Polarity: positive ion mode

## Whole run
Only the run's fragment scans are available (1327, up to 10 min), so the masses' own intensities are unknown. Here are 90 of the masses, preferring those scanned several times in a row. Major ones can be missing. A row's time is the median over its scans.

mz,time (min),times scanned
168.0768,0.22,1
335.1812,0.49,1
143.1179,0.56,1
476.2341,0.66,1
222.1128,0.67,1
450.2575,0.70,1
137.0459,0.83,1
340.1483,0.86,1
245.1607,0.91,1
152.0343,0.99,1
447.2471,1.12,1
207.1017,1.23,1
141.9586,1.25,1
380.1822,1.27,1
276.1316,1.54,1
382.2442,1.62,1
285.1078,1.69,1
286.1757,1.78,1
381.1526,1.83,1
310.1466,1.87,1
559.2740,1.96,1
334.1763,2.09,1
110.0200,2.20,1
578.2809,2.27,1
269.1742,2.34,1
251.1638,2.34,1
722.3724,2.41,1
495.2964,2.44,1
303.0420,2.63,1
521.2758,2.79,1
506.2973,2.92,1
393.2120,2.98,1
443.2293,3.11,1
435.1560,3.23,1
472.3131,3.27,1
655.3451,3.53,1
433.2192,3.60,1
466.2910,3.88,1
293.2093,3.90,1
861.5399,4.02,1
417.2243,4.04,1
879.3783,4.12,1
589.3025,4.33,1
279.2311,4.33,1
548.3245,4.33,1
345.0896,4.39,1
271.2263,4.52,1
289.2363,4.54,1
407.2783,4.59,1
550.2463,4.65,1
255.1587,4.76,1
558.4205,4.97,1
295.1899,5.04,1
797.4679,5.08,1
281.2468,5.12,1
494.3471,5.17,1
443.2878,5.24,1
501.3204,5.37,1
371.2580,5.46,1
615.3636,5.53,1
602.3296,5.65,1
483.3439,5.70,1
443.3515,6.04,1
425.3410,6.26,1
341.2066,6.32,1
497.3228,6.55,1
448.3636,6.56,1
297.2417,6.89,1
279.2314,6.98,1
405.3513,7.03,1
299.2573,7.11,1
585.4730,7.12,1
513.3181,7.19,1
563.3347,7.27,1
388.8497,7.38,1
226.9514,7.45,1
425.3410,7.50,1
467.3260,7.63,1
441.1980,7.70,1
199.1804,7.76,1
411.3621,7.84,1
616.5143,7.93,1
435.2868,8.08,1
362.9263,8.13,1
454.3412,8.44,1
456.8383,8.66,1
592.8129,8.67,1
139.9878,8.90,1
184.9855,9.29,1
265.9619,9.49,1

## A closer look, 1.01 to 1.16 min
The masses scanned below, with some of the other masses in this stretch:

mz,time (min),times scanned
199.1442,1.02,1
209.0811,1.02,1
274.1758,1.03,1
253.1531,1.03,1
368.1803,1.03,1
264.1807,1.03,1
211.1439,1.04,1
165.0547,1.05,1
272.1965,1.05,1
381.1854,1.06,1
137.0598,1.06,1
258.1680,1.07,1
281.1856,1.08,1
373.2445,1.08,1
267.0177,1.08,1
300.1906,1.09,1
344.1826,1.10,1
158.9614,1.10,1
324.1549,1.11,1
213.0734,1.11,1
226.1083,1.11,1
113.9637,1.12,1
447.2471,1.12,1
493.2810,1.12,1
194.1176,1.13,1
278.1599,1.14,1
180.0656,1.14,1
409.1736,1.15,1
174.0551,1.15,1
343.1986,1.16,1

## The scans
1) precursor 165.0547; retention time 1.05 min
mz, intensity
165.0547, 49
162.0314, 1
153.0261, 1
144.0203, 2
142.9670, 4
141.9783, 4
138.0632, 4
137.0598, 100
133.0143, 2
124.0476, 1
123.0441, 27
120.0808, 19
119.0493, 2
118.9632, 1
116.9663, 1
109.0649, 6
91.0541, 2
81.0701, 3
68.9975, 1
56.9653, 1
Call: Formula candidates: C9H9O3+, score 0.94. Under C9H9O3+: assigned product ions: 137.0598 C8H9O2+, 123.0441 C7H7O2+, 109.0649 C7H9O+. Losses from the precursor: CO to 137.0598, C2H2O to 123.0441.

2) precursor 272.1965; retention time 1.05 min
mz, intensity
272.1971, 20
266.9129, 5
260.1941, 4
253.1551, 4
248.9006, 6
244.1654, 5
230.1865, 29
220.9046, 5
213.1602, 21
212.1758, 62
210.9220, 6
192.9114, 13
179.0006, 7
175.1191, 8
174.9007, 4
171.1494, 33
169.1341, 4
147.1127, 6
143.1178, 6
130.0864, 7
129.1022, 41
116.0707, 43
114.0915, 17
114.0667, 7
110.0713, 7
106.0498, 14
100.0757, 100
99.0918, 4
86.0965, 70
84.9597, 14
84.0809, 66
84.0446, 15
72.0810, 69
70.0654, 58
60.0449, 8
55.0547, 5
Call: [M+H]+ of C13H25N3O3; best candidate, uncertain: N-[4-[3-acetamidopropyl(acetyl)amino]butyl]acetamide, CC(=O)NCCCCN(CCCNC(C)=O)C(C)=O. Likely class: Carboxylic acids and derivatives.
Assigned peaks:
  m/z 272.1971 precursor
  m/z 244.1654 C11H22N3O3+ (C2H4 lost)
  m/z 230.1865 C11H24N3O2+ (C2H2O lost)
  m/z 213.1602 C11H21N2O2+ (C2H5NO lost)
  m/z 212.1758 C11H22N3O+ (C2H4O2 lost)
  m/z 171.1494 C9H19N2O+ (C4H7NO2 lost)
  m/z 169.1341 C9H17N2O+ (C4H9NO2 lost)
  m/z 147.1127 C6H15N2O2+ (C7H11NO lost)
  m/z 143.1178 C7H15N2O+ (C6H11NO2 lost)
  m/z 130.0864 C6H12NO2+ (C7H14N2O lost)
  m/z 129.1022 C6H13N2O+ (C7H13NO2 lost)
  m/z 116.0707 C5H10NO2+ (C8H16N2O lost)
  m/z 114.0915 C6H12NO+ (C7H14N2O2 lost)
  m/z 114.0667 C4H8N3O+ (C9H18O2 lost)
  m/z 110.0713 C5H8N3+ (C8H18O3 lost)
  m/z 106.0498 C3H8NO3+ (C10H18N2 lost)
  m/z 100.0757 C5H10NO+ (C8H16N2O2 lost)
  m/z 99.0918 C5H11N2+ (C8H15NO3 lost)
  m/z 86.0965 C5H12N+ (C8H14N2O3 lost)
  m/z 84.0809 C5H10N+ (C8H16N2O3 lost)
  m/z 84.0446 C4H6NO+ (C9H20N2O2 lost)
  m/z 72.0810 C4H10N+
  m/z 70.0654 C4H8N+
  m/z 60.0449 C2H6NO+
  m/z 55.0547 C4H7+
Structure candidates for C13H25N3O3 [M+H]+, most likely first:
  N-[4-[3-acetamidopropyl(acetyl)amino]butyl]acetamide, CC(=O)NCCCCN(CCCNC(C)=O)C(C)=O 0.53
  none of these 0.47

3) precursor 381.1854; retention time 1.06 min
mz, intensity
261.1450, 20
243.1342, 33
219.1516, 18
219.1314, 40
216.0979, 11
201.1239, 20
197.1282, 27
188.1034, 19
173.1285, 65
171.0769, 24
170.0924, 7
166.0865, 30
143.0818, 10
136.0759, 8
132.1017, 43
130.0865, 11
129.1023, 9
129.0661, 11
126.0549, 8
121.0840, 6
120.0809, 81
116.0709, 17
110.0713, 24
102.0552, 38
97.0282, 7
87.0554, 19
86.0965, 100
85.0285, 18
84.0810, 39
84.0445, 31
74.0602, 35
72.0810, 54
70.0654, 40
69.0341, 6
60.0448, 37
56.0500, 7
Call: C15H29N2O9+; most likely C15H28N2O9 as [M+H]+. No structure assigned.
Assigned peaks:
  m/z 261.1450 C11H21N2O5+ (C4H8O4 lost)
  m/z 243.1342 C11H19N2O4+ (C4H10O5 lost)
  m/z 201.1239 C9H17N2O3+ (C6H12O6 lost)
  m/z 197.1282 C10H17N2O2+ (C5H12O7 lost)
  m/z 173.1285 C8H17N2O2+
  m/z 171.0769 C7H11N2O3+
  m/z 166.0865 C9H12NO2+
  m/z 143.0818 C6H11N2O2+
  m/z 136.0759 C8H10NO+
  m/z 132.1017 C6H14NO2+
  m/z 130.0865 C6H12NO2+
  m/z 129.1023 C6H13N2O+
  m/z 129.0661 C5H9N2O2+
  m/z 126.0549 C6H8NO2+
  m/z 120.0809 C8H10N+
  m/z 116.0709 C5H10NO2+
  m/z 102.0552 C4H8NO2+
  m/z 97.0282 C5H5O2+
  m/z 87.0554 C3H7N2O+
  m/z 86.0965 C5H12N+
  m/z 85.0285 C4H5O2+
  m/z 84.0810 C5H10N+
  m/z 84.0445 C4H6NO+
  m/z 74.0602 C3H8NO+
  m/z 72.0810 C4H10N+
  m/z 70.0654 C4H8N+
  m/z 69.0341 C4H5O+
  m/z 60.0448 C2H6NO+
  m/z 56.0500 C3H6N+

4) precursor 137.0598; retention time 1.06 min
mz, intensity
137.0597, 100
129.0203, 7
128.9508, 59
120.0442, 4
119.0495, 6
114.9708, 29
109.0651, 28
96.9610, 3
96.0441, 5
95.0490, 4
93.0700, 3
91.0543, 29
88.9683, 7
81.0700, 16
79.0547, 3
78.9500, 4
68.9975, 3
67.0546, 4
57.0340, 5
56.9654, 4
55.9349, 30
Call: The ion is C8H9O2+.

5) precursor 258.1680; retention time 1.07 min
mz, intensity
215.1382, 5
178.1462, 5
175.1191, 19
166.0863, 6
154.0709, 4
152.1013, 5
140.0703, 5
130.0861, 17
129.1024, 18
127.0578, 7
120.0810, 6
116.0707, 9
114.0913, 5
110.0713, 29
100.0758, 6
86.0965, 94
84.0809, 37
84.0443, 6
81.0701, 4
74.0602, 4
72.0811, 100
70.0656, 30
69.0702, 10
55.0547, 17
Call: Low-mass fragments fit 86.0965 C5H12N+, 84.0443 C4H6NO+, 72.0811 C4H10N+, 55.0547 C4H7+.

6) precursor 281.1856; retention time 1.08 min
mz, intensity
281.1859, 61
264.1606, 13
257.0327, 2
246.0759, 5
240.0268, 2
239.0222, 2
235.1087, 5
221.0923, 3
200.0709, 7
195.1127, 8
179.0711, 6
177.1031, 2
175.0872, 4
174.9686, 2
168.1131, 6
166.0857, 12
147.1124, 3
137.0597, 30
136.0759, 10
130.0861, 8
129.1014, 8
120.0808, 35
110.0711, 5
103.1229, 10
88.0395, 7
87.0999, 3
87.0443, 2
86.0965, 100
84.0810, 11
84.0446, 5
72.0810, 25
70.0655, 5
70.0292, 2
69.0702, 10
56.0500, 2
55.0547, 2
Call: C15H25N2O3+; most likely C15H24N2O3 as [M+H]+. No structure assigned.
Assigned peaks:
  m/z 281.1859 precursor
  m/z 264.1606 C15H22NO3+ (NH3 lost)
  m/z 195.1127 C10H15N2O2+ (C5H10O lost)
  m/z 179.0711 C10H11O3+ (C5H14N2 lost)
  m/z 166.0857 C9H12NO2+ (C6H13NO lost)
  m/z 137.0597 C8H9O2+ (C7H16N2O lost)
  m/z 136.0759 C8H10NO+ (C7H15NO2 lost)
  m/z 130.0861 C6H12NO2+ (C9H13NO lost)
  m/z 129.1014 C6H13N2O+ (C9H12O2 lost)
  m/z 120.0808 C8H10N+ (C7H15NO3 lost)
  m/z 103.1229 C5H15N2+ (C10H10O3 lost)
  m/z 88.0395 C3H6NO2+ (C12H19NO lost)
  m/z 86.0965 C5H12N+ (C10H13NO3 lost)
  m/z 84.0810 C5H10N+ (C10H15NO3 lost)
  m/z 84.0446 C4H6NO+ (C11H19NO2 lost)
  m/z 72.0810 C4H10N+
  m/z 70.0655 C4H8N+
  m/z 69.0702 C5H9+
Structure candidates for C15H24N2O3 [M+H]+, most likely first:
  COc1cc(CCC(=O)NCCCCCN)ccc1O (in silico) 0.19
  none of these 0.81

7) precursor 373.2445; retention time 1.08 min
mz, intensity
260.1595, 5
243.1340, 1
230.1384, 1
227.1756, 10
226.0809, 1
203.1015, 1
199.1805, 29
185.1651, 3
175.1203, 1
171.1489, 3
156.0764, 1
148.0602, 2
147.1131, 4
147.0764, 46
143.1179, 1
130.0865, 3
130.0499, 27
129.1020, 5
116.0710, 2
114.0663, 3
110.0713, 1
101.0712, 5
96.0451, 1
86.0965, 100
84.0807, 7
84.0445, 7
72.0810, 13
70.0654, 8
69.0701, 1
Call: [M+H]+ of C17H32N4O5; a weak lead is Ile-Ile-Gln, CCC(C)C(N)C(=O)NC(C(=O)NC(CCC(N)=O)C(=O)O)C(C)CC or something close to it.
Assigned peaks:
  m/z 260.1595 C11H22N3O4+ (C6H11NO lost)
  m/z 227.1756 C12H23N2O2+ (C5H10N2O3 lost)
  m/z 199.1805 C11H23N2O+ (C6H10N2O4 lost)
  m/z 147.0764 C5H11N2O3+
  m/z 130.0499 C5H8NO3+
  m/z 129.1020 C6H13N2O+
  m/z 101.0712 C4H9N2O+
  m/z 86.0965 C5H12N+
  m/z 84.0807 C5H10N+
  m/z 84.0445 C4H6NO+
  m/z 72.0810 C4H10N+
  m/z 70.0654 C4H8N+
Structure candidates for C17H32N4O5 [M+H]+, most likely first:
  Ile-Ile-Gln, CCC(C)C(N)C(=O)NC(C(=O)NC(CCC(N)=O)C(=O)O)C(C)CC 0.12
  Ile-Leu-Gln, CCC(C)C(N)C(=O)NC(CC(C)C)C(=O)NC(CCC(N)=O)C(=O)O 0.04
  Leu-Leu-Gln, CC(C)CC(N)C(=O)NC(CC(C)C)C(=O)NC(CCC(N)=O)C(=O)O 0.03
  none of these 0.81

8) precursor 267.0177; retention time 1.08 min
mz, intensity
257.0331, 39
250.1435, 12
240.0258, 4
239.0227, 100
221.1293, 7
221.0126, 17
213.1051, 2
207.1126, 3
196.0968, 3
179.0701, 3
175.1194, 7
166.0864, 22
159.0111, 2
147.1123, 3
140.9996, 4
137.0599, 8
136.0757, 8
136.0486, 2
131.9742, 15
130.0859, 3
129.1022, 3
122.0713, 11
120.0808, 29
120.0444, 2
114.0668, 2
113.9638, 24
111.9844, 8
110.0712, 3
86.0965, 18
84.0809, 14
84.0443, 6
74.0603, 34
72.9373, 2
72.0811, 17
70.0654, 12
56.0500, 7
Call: Likely metal adduct ion. A better scan would help confirm this.

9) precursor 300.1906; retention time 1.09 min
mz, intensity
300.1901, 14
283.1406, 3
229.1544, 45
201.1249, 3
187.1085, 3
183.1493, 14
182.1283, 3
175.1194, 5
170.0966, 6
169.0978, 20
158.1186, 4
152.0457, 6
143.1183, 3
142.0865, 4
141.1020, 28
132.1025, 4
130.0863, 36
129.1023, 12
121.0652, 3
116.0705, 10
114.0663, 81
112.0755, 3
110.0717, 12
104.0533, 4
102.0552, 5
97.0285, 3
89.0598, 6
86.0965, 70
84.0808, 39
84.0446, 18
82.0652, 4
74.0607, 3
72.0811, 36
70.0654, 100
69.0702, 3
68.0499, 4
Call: C14H26N3O4+; most likely C14H25N3O4 as [M+H]+. No structure assigned.
Assigned peaks:
  m/z 300.1901 precursor
  m/z 229.1544 C11H21N2O3+ (C3H5NO lost)
  m/z 183.1493 C10H19N2O+ (C4H7NO3 lost)
  m/z 170.0966 C12H12N+
  m/z 169.0978 C8H13N2O2+ (C6H13NO2 lost)
  m/z 152.0457 C6H6N3O2+
  m/z 142.0865 C7H12NO2+ (C7H14N2O2 lost)
  m/z 141.1020 C7H13N2O+ (C7H13NO3 lost)
  m/z 132.1025 C6H14NO2+ (C8H12N2O2 lost)
  m/z 130.0863 C6H12NO2+ (C8H14N2O2 lost)
  m/z 129.1023 C6H13N2O+ (C8H13NO3 lost)
  m/z 114.0663 C4H8N3O+ (C10H18O3 lost)
  m/z 110.0717 C5H8N3+ (C9H18O4 lost)
  m/z 102.0552 C4H8NO2+ (C10H18N2O2 lost)
  m/z 86.0965 C5H12N+
  m/z 84.0808 C5H10N+
  m/z 84.0446 C4H6NO+
  m/z 72.0811 C4H10N+
  m/z 70.0654 C4H8N+
Structure candidates for C14H25N3O4 [M+H]+, most likely first:
  Ala-Ile-Pro, CCC(C)C(NC(=O)C(C)N)C(=O)N1CCCC1C(=O)O 0.14
  none of these 0.86

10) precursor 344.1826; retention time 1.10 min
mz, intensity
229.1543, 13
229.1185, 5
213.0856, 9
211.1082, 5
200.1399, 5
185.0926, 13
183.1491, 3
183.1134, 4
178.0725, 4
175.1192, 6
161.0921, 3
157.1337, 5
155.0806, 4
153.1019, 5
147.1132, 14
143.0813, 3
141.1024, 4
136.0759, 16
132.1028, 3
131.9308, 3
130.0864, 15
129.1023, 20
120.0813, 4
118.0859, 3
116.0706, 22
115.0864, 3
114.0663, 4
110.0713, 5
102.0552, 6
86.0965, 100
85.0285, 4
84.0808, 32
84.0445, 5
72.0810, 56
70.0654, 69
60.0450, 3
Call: C15H26N3O6+; most likely C15H25N3O6 as [M+H]+. No structure assigned.
Assigned peaks:
  m/z 229.1543 C11H21N2O3+ (C4H5NO3 lost)
  m/z 229.1185 C10H17N2O4+ (C5H9NO2 lost)
  m/z 211.1082 C10H15N2O3+ (C5H11NO3 lost)
  m/z 200.1399 C9H18N3O2+ (C6H8O4 lost)
  m/z 185.0926 C8H13N2O3+ (C7H13NO3 lost)
  m/z 157.1337 C8H17N2O+ (C7H9NO5 lost)
  m/z 153.1019 C8H13N2O+ (C7H13NO5 lost)
  m/z 147.1132 C6H15N2O2+ (C9H11NO4 lost)
  m/z 141.1024 C7H13N2O+
  m/z 136.0759 C8H10NO+
  m/z 130.0864 C6H12NO2+
  m/z 129.1023 C6H13N2O+
  m/z 116.0706 C5H10NO2+
  m/z 110.0713 C5H8N3+
  m/z 102.0552 C4H8NO2+
  m/z 86.0965 C5H12N+
  m/z 84.0808 C5H10N+
  m/z 84.0445 C4H6NO+
  m/z 72.0810 C4H10N+
  m/z 70.0654 C4H8N+

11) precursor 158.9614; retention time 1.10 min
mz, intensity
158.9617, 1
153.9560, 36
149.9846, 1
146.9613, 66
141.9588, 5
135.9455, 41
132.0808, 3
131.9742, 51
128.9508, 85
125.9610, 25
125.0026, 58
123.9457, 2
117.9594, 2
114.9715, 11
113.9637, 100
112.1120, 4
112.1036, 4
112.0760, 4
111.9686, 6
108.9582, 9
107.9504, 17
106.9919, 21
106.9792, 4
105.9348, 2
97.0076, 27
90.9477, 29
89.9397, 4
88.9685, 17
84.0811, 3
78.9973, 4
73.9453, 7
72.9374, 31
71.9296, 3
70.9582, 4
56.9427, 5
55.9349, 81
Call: Likely salt cluster ion.

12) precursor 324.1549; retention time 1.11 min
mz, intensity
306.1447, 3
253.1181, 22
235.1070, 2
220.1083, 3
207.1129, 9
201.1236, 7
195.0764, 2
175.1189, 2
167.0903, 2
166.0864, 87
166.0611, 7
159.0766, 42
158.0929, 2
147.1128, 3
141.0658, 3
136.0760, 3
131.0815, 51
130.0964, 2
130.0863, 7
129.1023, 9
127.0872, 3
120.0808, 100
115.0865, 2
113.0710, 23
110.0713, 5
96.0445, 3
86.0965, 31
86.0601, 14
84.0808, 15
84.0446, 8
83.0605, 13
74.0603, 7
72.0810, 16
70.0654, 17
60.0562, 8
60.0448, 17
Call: [M+H]+ of C15H21N3O5; probably Ala-Ser-Phe, CC(N)C(=O)NC(CO)C(=O)NC(Cc1ccccc1)C(=O)O or a near isomer. Likely class: Polypeptides.
Assigned peaks:
  m/z 253.1181 C12H17N2O4+ (C3H5NO lost)
  m/z 207.1129 C11H15N2O2+ (C4H7NO3 lost)
  m/z 201.1236 C9H17N2O3+ (C6H5NO2 lost)
  m/z 166.0864 C9H12NO2+ (C6H10N2O3 lost)
  m/z 166.0611 C7H8N3O2+ (C8H14O3 lost)
  m/z 159.0766 C6H11N2O3+ (C9H11NO2 lost)
  m/z 131.0815 C5H11N2O2+ (C10H11NO3 lost)
  m/z 130.0863 C6H12NO2+ (C9H10N2O3 lost)
  m/z 129.1023 C6H13N2O+ (C9H9NO4 lost)
  m/z 120.0808 C8H10N+
  m/z 113.0710 C5H9N2O+
  m/z 110.0713 C5H8N3+
  m/z 86.0965 C5H12N+
  m/z 86.0601 C4H8NO+
  m/z 84.0808 C5H10N+
  m/z 84.0446 C4H6NO+
  m/z 83.0605 C4H7N2+
  m/z 74.0603 C3H8NO+
  m/z 72.0810 C4H10N+
  m/z 70.0654 C4H8N+
  m/z 60.0448 C2H6NO+

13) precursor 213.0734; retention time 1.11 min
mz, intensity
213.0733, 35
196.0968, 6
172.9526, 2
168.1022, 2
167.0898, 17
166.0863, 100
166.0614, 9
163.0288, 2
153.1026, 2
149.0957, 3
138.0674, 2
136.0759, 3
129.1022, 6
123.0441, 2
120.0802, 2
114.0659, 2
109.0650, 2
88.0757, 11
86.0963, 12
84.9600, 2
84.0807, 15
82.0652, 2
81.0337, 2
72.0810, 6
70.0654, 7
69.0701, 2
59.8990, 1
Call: Low-mass fragments fit 70.0654 C4H8N+.

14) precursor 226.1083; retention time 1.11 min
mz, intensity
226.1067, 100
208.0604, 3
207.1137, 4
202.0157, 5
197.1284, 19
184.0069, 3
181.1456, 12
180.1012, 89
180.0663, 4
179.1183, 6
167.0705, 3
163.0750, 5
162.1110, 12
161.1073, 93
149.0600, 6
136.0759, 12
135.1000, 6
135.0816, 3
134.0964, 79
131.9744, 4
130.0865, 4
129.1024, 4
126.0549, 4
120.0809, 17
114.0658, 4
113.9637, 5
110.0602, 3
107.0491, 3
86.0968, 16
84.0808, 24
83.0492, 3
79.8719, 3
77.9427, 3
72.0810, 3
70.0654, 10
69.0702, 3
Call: C11H16NO4+; most likely C11H15NO4 as [M+H]+. No structure assigned. Likely class: Carboxylic acids and derivatives.
Assigned peaks:
  m/z 226.1067 precursor
  m/z 180.1012 C10H14NO2+ (CH2O2 lost)
  m/z 180.0663 C9H10NO3+ (C2H6O lost)
  m/z 163.0750 C10H11O2+ (CH5NO2 lost)
  m/z 149.0600 C9H9O2+ (C2H7NO2 lost)
  m/z 136.0759 C8H10NO+ (C3H6O3 lost)
  m/z 134.0964 C9H12N+ (C2H4O4 lost)
  m/z 130.0865 C6H12NO2+ (C5H4O2 lost)
  m/z 120.0809 C8H10N+ (C3H6O4 lost)
  m/z 86.0968 C5H12N+ (C6H4O4 lost)
  m/z 84.0808 C5H10N+ (C6H6O4 lost)
  m/z 70.0654 C4H8N+ (C7H8O4 lost)

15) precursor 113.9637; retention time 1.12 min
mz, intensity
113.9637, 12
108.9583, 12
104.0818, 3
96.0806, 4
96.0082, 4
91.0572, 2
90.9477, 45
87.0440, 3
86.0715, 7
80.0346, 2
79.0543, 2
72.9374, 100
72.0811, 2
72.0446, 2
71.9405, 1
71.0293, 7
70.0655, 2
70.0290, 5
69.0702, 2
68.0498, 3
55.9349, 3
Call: Probably not a sample metabolite as such: iron adduct ion, FeC2H4NO+.

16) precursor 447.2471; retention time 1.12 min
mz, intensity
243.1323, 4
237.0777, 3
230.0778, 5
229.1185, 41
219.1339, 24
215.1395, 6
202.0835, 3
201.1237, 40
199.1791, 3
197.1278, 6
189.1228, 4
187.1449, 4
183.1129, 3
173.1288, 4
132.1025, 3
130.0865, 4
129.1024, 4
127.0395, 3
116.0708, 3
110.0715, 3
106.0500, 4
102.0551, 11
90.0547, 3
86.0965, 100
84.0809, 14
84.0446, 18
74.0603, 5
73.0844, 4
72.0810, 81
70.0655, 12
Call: C19H35N4O8+; most likely C19H34N4O8 as [M+H]+. No structure assigned. Likely class: Polypeptides.
Assigned peaks:
  m/z 230.0778 C8H12N3O5+
  m/z 229.1185 C10H17N2O4+
  m/z 219.1339 C9H19N2O4+
  m/z 215.1395 C10H19N2O3+
  m/z 201.1237 C9H17N2O3+
  m/z 197.1278 C10H17N2O2+
  m/z 189.1228 C8H17N2O3+
  m/z 187.1449 C9H19N2O2+
  m/z 173.1288 C8H17N2O2+
  m/z 129.1024 C6H13N2O+
  m/z 102.0551 C4H8NO2+
  m/z 86.0965 C5H12N+
  m/z 84.0809 C5H10N+
  m/z 84.0446 C4H6NO+
  m/z 74.0603 C3H8NO+
  m/z 72.0810 C4H10N+
  m/z 70.0655 C4H8N+
Structure candidates for C19H34N4O8 [M+H]+, most likely first:
  CCC(C)C(NC(=O)C(CCC(=O)O)NC(=O)C(N)C(C)C)C(=O)NC(CO)C(=O)O (in silico) 0.16
  none of these 0.84

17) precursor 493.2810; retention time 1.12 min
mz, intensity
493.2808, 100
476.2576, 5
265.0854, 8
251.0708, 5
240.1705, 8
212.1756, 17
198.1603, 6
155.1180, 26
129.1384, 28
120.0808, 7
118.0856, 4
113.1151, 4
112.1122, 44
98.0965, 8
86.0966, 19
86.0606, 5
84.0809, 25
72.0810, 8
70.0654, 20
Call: [M+H]+ of C28H36N4O4; a weak lead is O=C1C2c3cc(ccc3OC2c2ccc(O)cc2)C2CC(O)=NCCCN1CCCCNCCCN2 or something close to it.
Assigned peaks:
  m/z 493.2808 precursor
  m/z 476.2576 C28H34N3O4+ (NH3 lost)
  m/z 265.0854 C17H13O3+
  m/z 251.0708 C16H11O3+
  m/z 240.1705 C12H22N3O2+
  m/z 212.1756 C11H22N3O+
  m/z 198.1603 C10H20N3O+
  m/z 155.1180 C8H15N2O+
  m/z 129.1384 C7H17N2+
  m/z 120.0808 C8H10N+
  m/z 118.0856 C5H12NO2+
  m/z 112.1122 C7H14N+
  m/z 98.0965 C6H12N+
  m/z 86.0966 C5H12N+
  m/z 86.0606 C4H8NO+
  m/z 84.0809 C5H10N+
  m/z 72.0810 C4H10N+
  m/z 70.0654 C4H8N+
Structure candidates for C28H36N4O4 [M+H]+, most likely first:
  O=C1C2c3cc(ccc3OC2c2ccc(O)cc2)C2CC(O)=NCCCN1CCCCNCCCN2 0.36
  O=C1CC2NCCCNCCCCN(CCCN1)C(=O)C1c3c(cccc32)OC1c1ccc(O)cc1 0.12
  O=C1CC2NCCCNCCCCN(CCCN1)C(=O)C=Cc1ccc(O)c(c1)Oc1ccc2cc1 0.09
  O=C1CC2NCCCCNCCCN(CCCN1)C(=O)C1c3cc2ccc3OC1c1ccc(O)cc1 0.06
  none of these 0.37

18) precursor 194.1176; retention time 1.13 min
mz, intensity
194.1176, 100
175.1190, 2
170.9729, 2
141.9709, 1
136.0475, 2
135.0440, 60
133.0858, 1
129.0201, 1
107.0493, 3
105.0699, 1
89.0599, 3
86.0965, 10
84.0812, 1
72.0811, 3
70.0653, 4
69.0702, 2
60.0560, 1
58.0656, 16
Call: [M]+ of C11H16NO2; best candidate, uncertain: (4-carboxyphenyl)methyl-trimethylazanium, C[N+](C)(C)Cc1ccc(C(=O)O)cc1.
Assigned peaks:
  m/z 194.1176 precursor
  m/z 135.0440 C8H7O2+ (C3H9N lost)
  m/z 107.0493 C7H7O+ (C4H9NO lost)
  m/z 86.0965 C5H12N+ (C6H4O2 lost)
  m/z 72.0811 C4H10N+ (C7H6O2 lost)
  m/z 70.0653 C4H8N+ (C7H8O2 lost)
  m/z 58.0656 C3H8N+ (C8H8O2 lost)
Structure candidates for C11H16NO2 [M]+, most likely first:
  (4-carboxyphenyl)methyl-trimethylazanium, C[N+](C)(C)Cc1ccc(C(=O)O)cc1 0.55
  (3-carboxyphenyl)methyl-trimethylazanium, C[N+](C)(C)Cc1cccc(C(=O)O)c1 0.06
  none of these 0.39

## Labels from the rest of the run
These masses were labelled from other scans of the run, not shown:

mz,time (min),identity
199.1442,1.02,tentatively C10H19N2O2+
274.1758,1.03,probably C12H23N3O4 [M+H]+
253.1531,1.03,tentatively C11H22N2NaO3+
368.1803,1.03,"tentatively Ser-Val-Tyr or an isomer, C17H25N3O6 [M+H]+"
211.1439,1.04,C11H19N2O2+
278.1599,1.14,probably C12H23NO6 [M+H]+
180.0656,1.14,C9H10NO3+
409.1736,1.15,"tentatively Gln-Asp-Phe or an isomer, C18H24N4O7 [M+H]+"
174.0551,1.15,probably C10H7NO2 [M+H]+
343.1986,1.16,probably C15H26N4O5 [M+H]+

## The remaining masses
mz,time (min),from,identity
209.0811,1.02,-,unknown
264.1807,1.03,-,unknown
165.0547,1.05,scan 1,unknown
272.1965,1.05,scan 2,"tentatively N-[4-[3-acetamidopropyl(acetyl)amino]butyl]acetamide, C13H25N3O3 [M+H]+"
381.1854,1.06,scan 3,probably C15H28N2O9 [M+H]+
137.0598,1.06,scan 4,probably C8H9O2+
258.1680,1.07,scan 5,unknown
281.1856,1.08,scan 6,probably C15H24N2O3 [M+H]+
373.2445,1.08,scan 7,"tentatively Ile-Ile-Gln or an isomer, C17H32N4O5 [M+H]+"
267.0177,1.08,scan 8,probably a metal adduct ion
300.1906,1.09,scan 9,probably C14H25N3O4 [M+H]+
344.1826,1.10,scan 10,probably C15H25N3O6 [M+H]+
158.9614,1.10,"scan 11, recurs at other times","probably a salt cluster ion (perhaps background, or a peak's tail)"
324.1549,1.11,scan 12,"likely Ala-Ser-Phe or an isomer, C15H21N3O5 [M+H]+"
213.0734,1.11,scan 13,unknown
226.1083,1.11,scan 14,probably C11H15NO4 [M+H]+
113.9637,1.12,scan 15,probably an iron adduct ion
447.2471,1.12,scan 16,probably C19H34N4O8 [M+H]+
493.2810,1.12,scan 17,"tentatively O=C1C2c3cc(ccc3OC2c2ccc(O)cc2)C2CC(O)=NCCCN1CCCCNCCCN2 or an isomer, C28H36N4O4 [M+H]+"
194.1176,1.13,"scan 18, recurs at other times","tentatively (4-carboxyphenyl)methyl-trimethylazanium, C11H16NO2 [M]+, usually a lab contaminant (perhaps background, or a peak's tail)"